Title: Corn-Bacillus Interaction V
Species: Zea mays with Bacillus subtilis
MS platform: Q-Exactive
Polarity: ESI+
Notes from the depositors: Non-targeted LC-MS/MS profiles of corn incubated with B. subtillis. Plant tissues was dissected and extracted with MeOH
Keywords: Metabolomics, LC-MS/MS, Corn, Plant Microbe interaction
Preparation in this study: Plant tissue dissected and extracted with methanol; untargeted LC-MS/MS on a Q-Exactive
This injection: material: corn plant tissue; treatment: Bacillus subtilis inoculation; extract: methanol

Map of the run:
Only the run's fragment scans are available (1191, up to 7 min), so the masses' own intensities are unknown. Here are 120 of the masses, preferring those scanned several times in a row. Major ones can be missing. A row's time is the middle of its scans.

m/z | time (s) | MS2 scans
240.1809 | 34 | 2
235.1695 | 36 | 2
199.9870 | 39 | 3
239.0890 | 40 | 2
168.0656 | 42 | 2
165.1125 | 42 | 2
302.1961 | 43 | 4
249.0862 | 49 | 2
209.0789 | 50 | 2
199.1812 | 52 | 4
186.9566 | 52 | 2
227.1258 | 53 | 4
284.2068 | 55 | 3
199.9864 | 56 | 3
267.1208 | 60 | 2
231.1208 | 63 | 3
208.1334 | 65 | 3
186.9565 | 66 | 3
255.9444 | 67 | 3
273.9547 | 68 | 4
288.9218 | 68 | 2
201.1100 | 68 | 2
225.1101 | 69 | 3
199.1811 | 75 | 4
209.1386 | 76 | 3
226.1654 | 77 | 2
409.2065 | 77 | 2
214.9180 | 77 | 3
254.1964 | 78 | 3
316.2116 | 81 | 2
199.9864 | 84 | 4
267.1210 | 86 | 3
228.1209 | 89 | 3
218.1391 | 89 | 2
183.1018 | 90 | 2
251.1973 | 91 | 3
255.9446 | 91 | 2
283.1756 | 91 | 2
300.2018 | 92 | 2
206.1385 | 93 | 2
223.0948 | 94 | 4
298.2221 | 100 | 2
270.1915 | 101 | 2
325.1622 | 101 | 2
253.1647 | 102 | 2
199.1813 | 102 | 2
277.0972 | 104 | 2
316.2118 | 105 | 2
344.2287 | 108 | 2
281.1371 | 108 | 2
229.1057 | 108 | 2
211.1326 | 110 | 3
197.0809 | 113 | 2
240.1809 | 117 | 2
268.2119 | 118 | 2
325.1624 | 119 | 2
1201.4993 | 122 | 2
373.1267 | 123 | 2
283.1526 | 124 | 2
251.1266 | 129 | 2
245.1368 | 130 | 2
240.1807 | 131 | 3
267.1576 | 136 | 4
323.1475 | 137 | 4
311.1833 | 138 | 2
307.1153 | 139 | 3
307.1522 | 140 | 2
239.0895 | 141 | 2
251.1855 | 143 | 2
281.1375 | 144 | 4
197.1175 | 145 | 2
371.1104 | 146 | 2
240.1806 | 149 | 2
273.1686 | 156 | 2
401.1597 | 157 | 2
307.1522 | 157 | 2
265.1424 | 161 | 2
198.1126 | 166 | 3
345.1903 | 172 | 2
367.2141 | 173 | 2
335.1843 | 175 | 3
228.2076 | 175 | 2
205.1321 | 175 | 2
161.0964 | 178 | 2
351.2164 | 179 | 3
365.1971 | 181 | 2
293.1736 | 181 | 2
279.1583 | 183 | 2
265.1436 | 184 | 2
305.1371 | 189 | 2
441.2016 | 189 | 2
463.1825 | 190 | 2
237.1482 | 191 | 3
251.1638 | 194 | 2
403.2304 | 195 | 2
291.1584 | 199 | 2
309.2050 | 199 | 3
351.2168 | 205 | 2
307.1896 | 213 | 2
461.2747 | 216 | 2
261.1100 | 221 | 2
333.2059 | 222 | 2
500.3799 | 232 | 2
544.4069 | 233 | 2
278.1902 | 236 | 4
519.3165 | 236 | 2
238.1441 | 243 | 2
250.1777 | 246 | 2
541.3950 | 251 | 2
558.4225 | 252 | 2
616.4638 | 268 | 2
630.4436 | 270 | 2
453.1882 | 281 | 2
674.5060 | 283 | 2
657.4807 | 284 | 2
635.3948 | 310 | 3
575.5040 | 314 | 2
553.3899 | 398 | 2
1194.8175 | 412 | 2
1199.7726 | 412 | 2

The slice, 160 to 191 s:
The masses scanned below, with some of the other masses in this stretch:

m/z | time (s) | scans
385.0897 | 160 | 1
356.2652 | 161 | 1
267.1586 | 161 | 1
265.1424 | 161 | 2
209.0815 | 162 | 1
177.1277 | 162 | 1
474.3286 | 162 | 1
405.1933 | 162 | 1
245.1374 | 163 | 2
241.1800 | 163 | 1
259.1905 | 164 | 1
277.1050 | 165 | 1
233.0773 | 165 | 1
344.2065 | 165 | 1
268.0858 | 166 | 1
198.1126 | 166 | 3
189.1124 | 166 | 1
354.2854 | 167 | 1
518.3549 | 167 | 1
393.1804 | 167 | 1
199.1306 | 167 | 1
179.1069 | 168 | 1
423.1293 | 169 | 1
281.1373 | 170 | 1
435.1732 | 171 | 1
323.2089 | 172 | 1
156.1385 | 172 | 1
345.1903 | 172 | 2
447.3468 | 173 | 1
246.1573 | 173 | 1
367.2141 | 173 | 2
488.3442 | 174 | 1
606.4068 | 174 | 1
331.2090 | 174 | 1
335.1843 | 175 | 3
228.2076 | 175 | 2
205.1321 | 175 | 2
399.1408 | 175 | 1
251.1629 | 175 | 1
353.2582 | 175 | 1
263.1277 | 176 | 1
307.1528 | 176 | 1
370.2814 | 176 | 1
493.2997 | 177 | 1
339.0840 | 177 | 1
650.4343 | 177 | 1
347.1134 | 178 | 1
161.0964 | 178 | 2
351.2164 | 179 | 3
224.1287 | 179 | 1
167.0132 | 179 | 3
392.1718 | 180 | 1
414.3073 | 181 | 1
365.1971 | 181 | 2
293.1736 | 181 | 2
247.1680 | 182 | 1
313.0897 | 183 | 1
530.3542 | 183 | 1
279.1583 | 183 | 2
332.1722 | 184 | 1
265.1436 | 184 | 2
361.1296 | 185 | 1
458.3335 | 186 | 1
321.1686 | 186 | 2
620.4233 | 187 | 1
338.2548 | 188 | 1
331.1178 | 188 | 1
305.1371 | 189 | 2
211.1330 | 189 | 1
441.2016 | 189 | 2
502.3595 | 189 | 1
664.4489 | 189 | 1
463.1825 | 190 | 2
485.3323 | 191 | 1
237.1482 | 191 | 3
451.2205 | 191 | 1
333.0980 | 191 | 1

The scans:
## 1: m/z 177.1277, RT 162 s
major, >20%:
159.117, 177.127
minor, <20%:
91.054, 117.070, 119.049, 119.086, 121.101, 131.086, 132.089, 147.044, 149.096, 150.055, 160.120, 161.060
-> The ion is C12H17O+.
Fragment ions: 177.127: C12H17O+ (precursor); 159.117: C12H15+ (H2O lost); 149.096: C10H13O+ (C2H4 lost); 131.086: C10H11+ (C2H6O lost); 121.101: C9H13+ (C3H4O lost); 119.086: C9H11+ (C3H6O lost); 119.049: C8H7O+ (C4H10 lost); 117.070: C9H9+ (C3H8O lost); 91.054: C7H7+ (C5H10O lost)

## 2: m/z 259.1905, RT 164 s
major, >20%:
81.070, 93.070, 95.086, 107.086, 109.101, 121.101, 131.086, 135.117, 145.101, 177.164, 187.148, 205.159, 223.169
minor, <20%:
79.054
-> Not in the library, but it fragments like 8-hydroxy-8-(3-octyloxiran-2-yl)octanoic acid (CCCCCCCCC1OC1C(O)CCCCCCC(=O)O) offset by -56.0626 = -C4H8. So [M+H]+ of C14H26O4. Most simply C4H8 fewer (shorter chain), position undetermined. Treat the relationship as a lead only.
Fragment ions: 223.169: C14H23O2+ (2 H2O lost); 205.159: C14H21O+ (3 H2O lost); 187.148: C14H19+; 177.164: C13H21+; 135.117: C10H15+; 131.086: C10H11+; 121.101: C9H13+; 109.101: C8H13+; 107.086: C8H11+; 95.086: C7H11+; 93.070: C7H9+; 81.070: C6H9+; 79.054: C6H7+

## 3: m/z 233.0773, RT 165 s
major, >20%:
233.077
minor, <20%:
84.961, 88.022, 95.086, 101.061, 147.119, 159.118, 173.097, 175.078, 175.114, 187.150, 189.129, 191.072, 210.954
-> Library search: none. No formula scored well. Small ions: 95.086 C7H11+.

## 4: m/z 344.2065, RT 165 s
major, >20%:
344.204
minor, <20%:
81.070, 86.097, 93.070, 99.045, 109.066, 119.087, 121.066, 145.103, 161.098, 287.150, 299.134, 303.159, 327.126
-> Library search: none. No formula scored well. Small ions: 99.045 C5H7O2+, 93.070 C7H9+, 81.070 C6H9+.

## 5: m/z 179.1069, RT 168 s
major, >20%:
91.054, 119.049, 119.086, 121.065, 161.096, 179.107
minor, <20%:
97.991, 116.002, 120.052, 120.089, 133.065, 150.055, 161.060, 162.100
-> Ion C11H15O2+, likely [M+H]+ of C11H14O2; structure open.
Fragment ions: 179.107: C11H15O2+ (precursor); 161.096: C11H13O+ (H2O lost); 133.065: C9H9O+ (C2H6O lost); 121.065: C8H9O+ (C3H6O lost); 119.086: C9H11+ (C2H4O2 lost); 119.049: C8H7O+ (C3H8O lost); 91.054: C7H7+ (C4H8O2 lost)

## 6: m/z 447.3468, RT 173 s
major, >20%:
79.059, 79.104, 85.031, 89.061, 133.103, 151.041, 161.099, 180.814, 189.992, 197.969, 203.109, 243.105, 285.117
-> Tentative composition C28H47O4+. This scan alone may not settle the call.

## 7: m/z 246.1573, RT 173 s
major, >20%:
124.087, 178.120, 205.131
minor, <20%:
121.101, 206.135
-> Tentative composition C12H21N3NaO+. This ion alone may not settle the call.
Fragment ions: 205.131: C10H18N2NaO+ (C2H3N lost); 178.120: C9H17NNaO+ (C3H4N2 lost); 124.087: C6H10N3+

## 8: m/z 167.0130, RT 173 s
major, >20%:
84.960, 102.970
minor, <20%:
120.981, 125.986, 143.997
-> Reads as inorganic or metal-containing ion.

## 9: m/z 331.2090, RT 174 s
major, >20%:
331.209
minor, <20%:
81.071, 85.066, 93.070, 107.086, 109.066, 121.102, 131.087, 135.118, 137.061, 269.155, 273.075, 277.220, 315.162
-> Tentative composition C15H32NaO6+. This ion alone may not settle the call.

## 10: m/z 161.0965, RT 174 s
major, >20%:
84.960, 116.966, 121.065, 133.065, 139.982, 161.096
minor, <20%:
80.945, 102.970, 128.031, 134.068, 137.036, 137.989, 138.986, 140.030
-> Tentative composition C11H13O+. This ion alone may not settle the call. Much of the strong signal is not assigned to this ion.

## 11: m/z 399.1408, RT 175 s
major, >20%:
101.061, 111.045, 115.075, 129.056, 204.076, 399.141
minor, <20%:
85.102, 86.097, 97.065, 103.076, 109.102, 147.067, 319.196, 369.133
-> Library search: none. No formula scored well. Small ions: 147.067 C7H7N4+, 115.075 C6H11O2+, 111.045 C6H7O2+, 109.102 C8H13+, 103.076 C5H11O2+, 97.065 C6H9O+, 86.097 C5H12N+, 85.102 C6H13+. Often a marker: 86.097 (leucine or isoleucine immonium); isomers are possible.

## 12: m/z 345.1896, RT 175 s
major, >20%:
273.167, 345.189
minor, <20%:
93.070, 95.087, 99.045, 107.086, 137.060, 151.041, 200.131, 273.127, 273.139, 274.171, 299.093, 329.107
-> Ion C15H30NaO7+, likely [M+Na]+ of C15H30O7; structure open.
Fragment ions: 345.189: C15H30NaO7+ (precursor); 273.167: C12H26NaO5+ (C3H4O2 lost); 137.060: C8H9O2+
Structure candidates for C15H30O7 [M+Na]+, most likely first: 48% CCCCOCCOCCOCCOCCOCCC(=O)O; 8% CC(O)COC(C)COC(C)COC(C)COCCC(=O)O; 44% something else

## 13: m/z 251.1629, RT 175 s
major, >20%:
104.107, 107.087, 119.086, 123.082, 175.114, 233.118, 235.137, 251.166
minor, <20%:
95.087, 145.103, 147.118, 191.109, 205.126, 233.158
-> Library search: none. No formula scored well. Small ions: 119.086 C9H11+, 104.107 C5H14NO+. Often a marker: 104.107 (choline); isomers are possible.

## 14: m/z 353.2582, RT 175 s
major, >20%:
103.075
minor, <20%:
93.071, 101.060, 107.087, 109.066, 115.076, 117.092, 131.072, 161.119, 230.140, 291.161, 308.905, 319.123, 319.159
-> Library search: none. No formula scored well. Small ions: 103.075 C5H11O2+, 101.060 C5H9O2+, 93.071 C7H9+.

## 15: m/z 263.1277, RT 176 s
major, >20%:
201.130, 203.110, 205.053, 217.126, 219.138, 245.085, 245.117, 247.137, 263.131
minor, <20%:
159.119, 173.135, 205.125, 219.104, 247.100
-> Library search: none. No formula scored well. Precursor loses H2O to 245.117, CO2 to 219.138.

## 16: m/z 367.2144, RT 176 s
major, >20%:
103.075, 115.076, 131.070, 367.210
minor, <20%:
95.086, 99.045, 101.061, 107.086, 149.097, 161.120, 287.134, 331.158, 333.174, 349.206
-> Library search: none. Candidate ion formulas, none certain: C19H32N2O3P+ 0.11. Small ions: 131.070 C6H11O3+, 115.076 C6H11O2+, 107.086 C8H11+, 103.075 C5H11O2+, 95.086 C7H11+.

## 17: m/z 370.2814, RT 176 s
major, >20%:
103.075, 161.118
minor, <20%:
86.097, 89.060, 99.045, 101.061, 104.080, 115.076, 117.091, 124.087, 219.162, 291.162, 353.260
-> Ion C17H40NO7+, likely [M+NH4]+ of C17H36O7; structure open. Class: Organooxygen compounds. This scan alone may not settle the call.
Fragment ions: 161.118: C8H17O3+; 117.091: C6H13O2+; 103.075: C5H11O2+

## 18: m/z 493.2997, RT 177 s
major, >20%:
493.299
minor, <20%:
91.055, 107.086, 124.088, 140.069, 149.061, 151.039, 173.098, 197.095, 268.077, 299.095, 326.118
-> Ion C22H46NaO10+, likely [M+Na]+ of C22H46O10; structure open. This ion alone may not settle the call.
Fragment ions: 493.299: C22H46NaO10+ (precursor); 197.095: C14H13O+; 151.039: C8H7O3+; 149.061: C9H9O2+; 107.086: C8H11+; 91.055: C7H7+

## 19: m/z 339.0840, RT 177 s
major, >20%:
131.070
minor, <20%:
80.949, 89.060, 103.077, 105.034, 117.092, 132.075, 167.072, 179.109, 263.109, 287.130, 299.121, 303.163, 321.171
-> Ion C17H16NaO6+, likely [M+Na]+ of C17H16O6; structure open. This ion alone may not settle the call.
Fragment ions: 131.070: C6H11O3+; 105.034: C7H5O+; 89.060: C4H9O2+

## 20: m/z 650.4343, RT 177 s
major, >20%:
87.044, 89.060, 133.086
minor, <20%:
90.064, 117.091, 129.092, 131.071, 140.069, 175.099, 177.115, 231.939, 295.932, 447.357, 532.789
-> Ion C29H64NO14+, likely [M+NH4]+ of C29H60O14; structure open.
Fragment ions: 177.115: C11H15NO+•; 133.086: C6H13O3+; 89.060: C4H9O2+; 87.044: C4H7O2+

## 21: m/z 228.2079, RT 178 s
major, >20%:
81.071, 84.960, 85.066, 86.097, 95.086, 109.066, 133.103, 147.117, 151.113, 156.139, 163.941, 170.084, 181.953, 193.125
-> Tentative composition C12H26N3O+. This scan alone may not settle the call.

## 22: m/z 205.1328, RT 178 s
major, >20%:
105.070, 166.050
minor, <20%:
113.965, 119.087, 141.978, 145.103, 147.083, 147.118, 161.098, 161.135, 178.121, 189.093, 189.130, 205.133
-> Tentative composition C12H17N2O+. The call may need more than this one scan. Much of the strong signal is not assigned to this ion.

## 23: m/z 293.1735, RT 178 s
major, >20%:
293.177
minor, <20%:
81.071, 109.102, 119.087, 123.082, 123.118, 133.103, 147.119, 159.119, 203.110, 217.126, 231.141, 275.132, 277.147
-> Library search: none. No formula scored well.

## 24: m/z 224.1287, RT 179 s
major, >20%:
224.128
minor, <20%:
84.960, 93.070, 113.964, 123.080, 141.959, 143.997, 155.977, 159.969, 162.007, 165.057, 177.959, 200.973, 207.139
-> Tentative composition C12H18NO3+. The call may need more than this one scan.

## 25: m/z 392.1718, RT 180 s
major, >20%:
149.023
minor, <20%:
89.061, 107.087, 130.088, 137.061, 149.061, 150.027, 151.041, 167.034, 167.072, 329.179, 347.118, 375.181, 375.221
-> Tentative composition C20H26NO7+.
Fragment ions: 167.034: C8H7O4+; 149.023: C8H5O3+

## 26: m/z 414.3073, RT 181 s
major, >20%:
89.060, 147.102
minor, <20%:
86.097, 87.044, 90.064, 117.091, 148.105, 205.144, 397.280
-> Ion C19H44NO8+, likely [M+NH4]+ of C19H40O8; structure open.
Fragment ions: 397.280: C19H41O8+ (NH3 lost); 205.144: C10H21O4+; 147.102: C7H15O3+; 117.091: C6H13O2+; 89.060: C4H9O2+; 87.044: C4H7O2+

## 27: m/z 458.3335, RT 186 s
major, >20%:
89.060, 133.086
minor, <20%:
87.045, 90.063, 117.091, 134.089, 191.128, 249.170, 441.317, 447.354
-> Ion C21H48NO9+, likely [M+NH4]+ of C21H44O9; structure open.
Fragment ions: 191.128: C9H19O4+; 133.086: C6H13O3+; 89.060: C4H9O2+
Structure candidates for C21H44O9 [M+NH4]+, most likely first: 9% CC(CO)OCC(C)OCC(C)OCC(C)OCC(C)OCCOCCOCCO (in silico); 4% CC(O)COC(C)COC(C)COC(C)COC(C)COCCOCCOCCO (in silico); 87% something else

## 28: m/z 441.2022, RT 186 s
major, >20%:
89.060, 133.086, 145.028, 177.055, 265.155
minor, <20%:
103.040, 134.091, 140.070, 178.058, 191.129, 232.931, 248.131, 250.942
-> Tentative: Diferuloyl putrescine (C24H28N2O6, [M+H]+), COc1cc(C=CC(=O)NCCCCNC(=O)C=Cc2ccc(O)c(OC)c2)ccc1O, or a close isomer.
Fragment ions: 265.155: C14H21N2O3+; 177.055: C10H9O3+; 145.028: C9H5O2+

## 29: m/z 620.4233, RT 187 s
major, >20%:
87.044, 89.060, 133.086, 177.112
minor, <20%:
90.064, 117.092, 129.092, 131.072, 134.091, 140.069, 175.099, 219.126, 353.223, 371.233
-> Ion C28H62NO13+, likely [M+NH4]+ of C28H58O13; structure open.
Fragment ions: 177.112: C8H17O4+; 133.086: C6H13O3+; 89.060: C4H9O2+; 87.044: C4H7O2+

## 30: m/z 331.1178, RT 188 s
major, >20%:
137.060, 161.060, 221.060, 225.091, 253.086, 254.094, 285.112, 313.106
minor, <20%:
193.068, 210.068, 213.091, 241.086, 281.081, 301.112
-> Ion C18H19O6+, likely [M+H]+ of C18H18O6; structure open.
Fragment ions: 313.106: C18H17O5+ (H2O lost); 285.112: C17H17O4+ (CH2O2 lost); 281.081: C17H13O4+; 254.094: C16H14O3+•; 253.086: C16H13O3+ (C2H6O3 lost); 241.086: C15H13O3+ (C3H6O3 lost); 225.091: C15H13O2+; 221.060: C15H9O2+; 213.091: C14H13O2+; 210.068: C14H10O2+•; 161.060: C10H9O2+; 137.060: C8H9O2+
Structure candidates for C18H18O6 [M+H]+, most likely first: 34% Ficusal, COc1cc(C2Oc3c(OC)cc(C=O)cc3C2CO)ccc1O; 5% COc1cc(O)cc(C2Oc3c(OC)cc(C=O)cc3C2CO)c1; 5% 3,4-bis(4-hydroxy-3-methoxyphenyl)oxolan-2-one, COc1cc(C2COC(=O)C2c2ccc(O)c(OC)c2)ccc1O; 56% something else

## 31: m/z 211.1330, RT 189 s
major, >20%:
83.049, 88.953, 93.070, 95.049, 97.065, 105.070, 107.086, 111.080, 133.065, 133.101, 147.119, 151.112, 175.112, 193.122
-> The ion is C12H19O3+.
Fragment ions: 193.122: C12H17O2+ (H2O lost); 175.112: C12H15O+ (2 H2O lost); 151.112: C10H15O+ (C2H4O2 lost); 133.101: C10H13+ (C2H6O3 lost); 133.065: C9H9O+; 111.080: C7H11O+; 107.086: C8H11+; 105.070: C8H9+; 97.065: C6H9O+; 95.049: C6H7O+; 93.070: C7H9+; 83.049: C5H7O+

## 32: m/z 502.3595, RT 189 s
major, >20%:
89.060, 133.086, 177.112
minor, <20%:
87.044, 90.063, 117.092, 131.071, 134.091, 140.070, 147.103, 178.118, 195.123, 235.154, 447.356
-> Ion C23H52NO10+, likely [M+NH4]+ of C23H48O10; structure open.
Fragment ions: 235.154: C11H23O5+; 177.112: C8H17O4+; 133.086: C6H13O3+; 131.071: C6H11O3+; 89.060: C4H9O2+; 87.044: C4H7O2+
Structure candidates for C23H48O10 [M+NH4]+, most likely first: 9% CC(CO)OCC(C)OCC(C)OCC(C)OCC(C)OCCOCCOCCOCCO (in silico); 8% CC(O)COC(C)COC(C)COC(C)COC(C)COCCOCCOCCOCCO (in silico); 83% something else

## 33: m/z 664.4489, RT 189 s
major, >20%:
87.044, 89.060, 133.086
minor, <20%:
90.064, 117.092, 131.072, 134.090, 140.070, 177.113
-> Ion C30H66NO14+, likely [M+NH4]+ of C30H62O14; structure open.
Fragment ions: 177.113: C8H17O4+; 133.086: C6H13O3+; 89.060: C4H9O2+; 87.044: C4H7O2+

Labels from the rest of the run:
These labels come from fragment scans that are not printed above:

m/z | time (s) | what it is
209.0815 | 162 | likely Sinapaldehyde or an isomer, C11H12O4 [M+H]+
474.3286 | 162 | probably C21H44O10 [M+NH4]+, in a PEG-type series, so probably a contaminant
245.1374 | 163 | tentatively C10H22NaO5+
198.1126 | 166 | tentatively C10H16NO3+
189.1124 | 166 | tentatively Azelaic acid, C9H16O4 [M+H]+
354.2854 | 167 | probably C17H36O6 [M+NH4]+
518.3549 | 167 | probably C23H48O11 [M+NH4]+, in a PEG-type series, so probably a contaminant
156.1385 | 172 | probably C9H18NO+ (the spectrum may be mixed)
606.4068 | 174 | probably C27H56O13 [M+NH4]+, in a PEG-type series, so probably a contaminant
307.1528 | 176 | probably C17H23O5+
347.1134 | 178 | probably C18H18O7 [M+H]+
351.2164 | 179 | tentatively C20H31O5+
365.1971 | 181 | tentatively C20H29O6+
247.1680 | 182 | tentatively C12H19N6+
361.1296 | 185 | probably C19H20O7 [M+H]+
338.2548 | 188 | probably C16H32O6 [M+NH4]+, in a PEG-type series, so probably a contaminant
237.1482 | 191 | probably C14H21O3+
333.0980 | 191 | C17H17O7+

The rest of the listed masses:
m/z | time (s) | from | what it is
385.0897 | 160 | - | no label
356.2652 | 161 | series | likely an ethoxylated polymer, in a series 44.026 Da apart in neutral mass
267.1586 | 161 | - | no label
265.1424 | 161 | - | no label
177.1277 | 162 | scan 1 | C12H17O+
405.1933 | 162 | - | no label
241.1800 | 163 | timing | probably [M+H-H2O]+ of the molecule that gives 259.1905 (C14H26O4)
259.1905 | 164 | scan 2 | probably C14H26O4 [M+H]+
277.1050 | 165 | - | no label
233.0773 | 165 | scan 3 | no label
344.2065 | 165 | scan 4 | no label
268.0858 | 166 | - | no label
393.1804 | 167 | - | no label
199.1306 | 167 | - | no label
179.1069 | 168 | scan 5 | probably C11H14O2 [M+H]+
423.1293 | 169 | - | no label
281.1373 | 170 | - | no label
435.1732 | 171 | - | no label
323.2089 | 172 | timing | probably [M+H]+ of the molecule that gives 345.1903 (C15H30O7)
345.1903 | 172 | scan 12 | probably C15H30O7 [M+Na]+
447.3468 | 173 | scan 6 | tentatively C28H47O4+
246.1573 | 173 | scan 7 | tentatively C12H21N3NaO+
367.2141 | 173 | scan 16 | no label
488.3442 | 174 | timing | probably [M+NH4]+ of the molecule that gives 493.2997 (C22H46O10)
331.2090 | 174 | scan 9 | tentatively C15H32NaO6+
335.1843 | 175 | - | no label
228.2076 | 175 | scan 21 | tentatively C12H26N3O+
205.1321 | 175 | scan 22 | tentatively C12H17N2O+ (the spectrum may be mixed)
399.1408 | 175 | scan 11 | no label
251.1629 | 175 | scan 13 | no label
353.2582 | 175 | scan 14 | no label
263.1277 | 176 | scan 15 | no label
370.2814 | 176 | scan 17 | probably C17H36O7 [M+NH4]+, in a PEG-type series, so probably a contaminant
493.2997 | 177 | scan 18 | probably C22H46O10 [M+Na]+
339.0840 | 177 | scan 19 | probably C17H16O6 [M+Na]+
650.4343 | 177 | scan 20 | probably C29H60O14 [M+NH4]+, in a PEG-type series, so probably a contaminant
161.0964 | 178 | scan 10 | tentatively C11H13O+ (the spectrum may be mixed)
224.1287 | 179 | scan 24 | tentatively C12H18NO3+
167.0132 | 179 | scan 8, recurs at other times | probably an inorganic or metal-containing ion (perhaps background, or a peak's tail)
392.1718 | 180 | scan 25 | tentatively C20H26NO7+
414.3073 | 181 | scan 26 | probably C19H40O8 [M+NH4]+, in a PEG-type series, so probably a contaminant
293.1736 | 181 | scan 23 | no label
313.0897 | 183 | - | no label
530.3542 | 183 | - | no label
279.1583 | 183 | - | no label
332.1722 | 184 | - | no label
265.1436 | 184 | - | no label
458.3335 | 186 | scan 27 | probably C21H44O9 [M+NH4]+, in a PEG-type series, so probably a contaminant
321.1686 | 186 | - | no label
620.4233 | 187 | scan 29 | probably C28H58O13 [M+NH4]+, in a PEG-type series, so probably a contaminant
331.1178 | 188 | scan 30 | probably C18H18O6 [M+H]+
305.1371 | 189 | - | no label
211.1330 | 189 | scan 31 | C12H19O3+
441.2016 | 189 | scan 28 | tentatively Diferuloyl putrescine or an isomer, C24H28N2O6 [M+H]+
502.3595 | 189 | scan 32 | probably C23H48O10 [M+NH4]+, in a PEG-type series, so probably a contaminant
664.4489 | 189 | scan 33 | probably C30H62O14 [M+NH4]+, in a PEG-type series, so probably a contaminant
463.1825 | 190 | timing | probably [M+Na]+ of the molecule that gives 441.2016 (tentatively Diferuloyl putrescine or an isomer)
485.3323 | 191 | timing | probably [M+H]+ of the molecule that gives 502.3595 (C23H48O10), in a PEG-type series, so probably a contaminant
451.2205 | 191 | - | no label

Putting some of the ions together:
- At 164 s, 2 masses probably come from one molecule, C14H26O4: 259.1905 [M+H]+ and 241.1800 [M+H-H2O]+.
- At 172 s, 2 masses probably come from one molecule, C15H30O7: 345.1903 [M+Na]+ and 323.2089 [M+H]+.
- At 177 s, 2 masses probably come from one molecule, C22H46O10: 493.2997 [M+Na]+ and 488.3442 [M+NH4]+.
- At 189 s, 2 masses probably come from one molecule, tentatively Diferuloyl putrescine or an isomer (C24H28N2O6): 441.2016 [M+H]+ and 463.1825 [M+Na]+.
- At 189 s, 2 masses probably come from one molecule, C23H48O10, in a PEG-type series, so probably a contaminant: 502.3595 [M+NH4]+ and 485.3323 [M+H]+.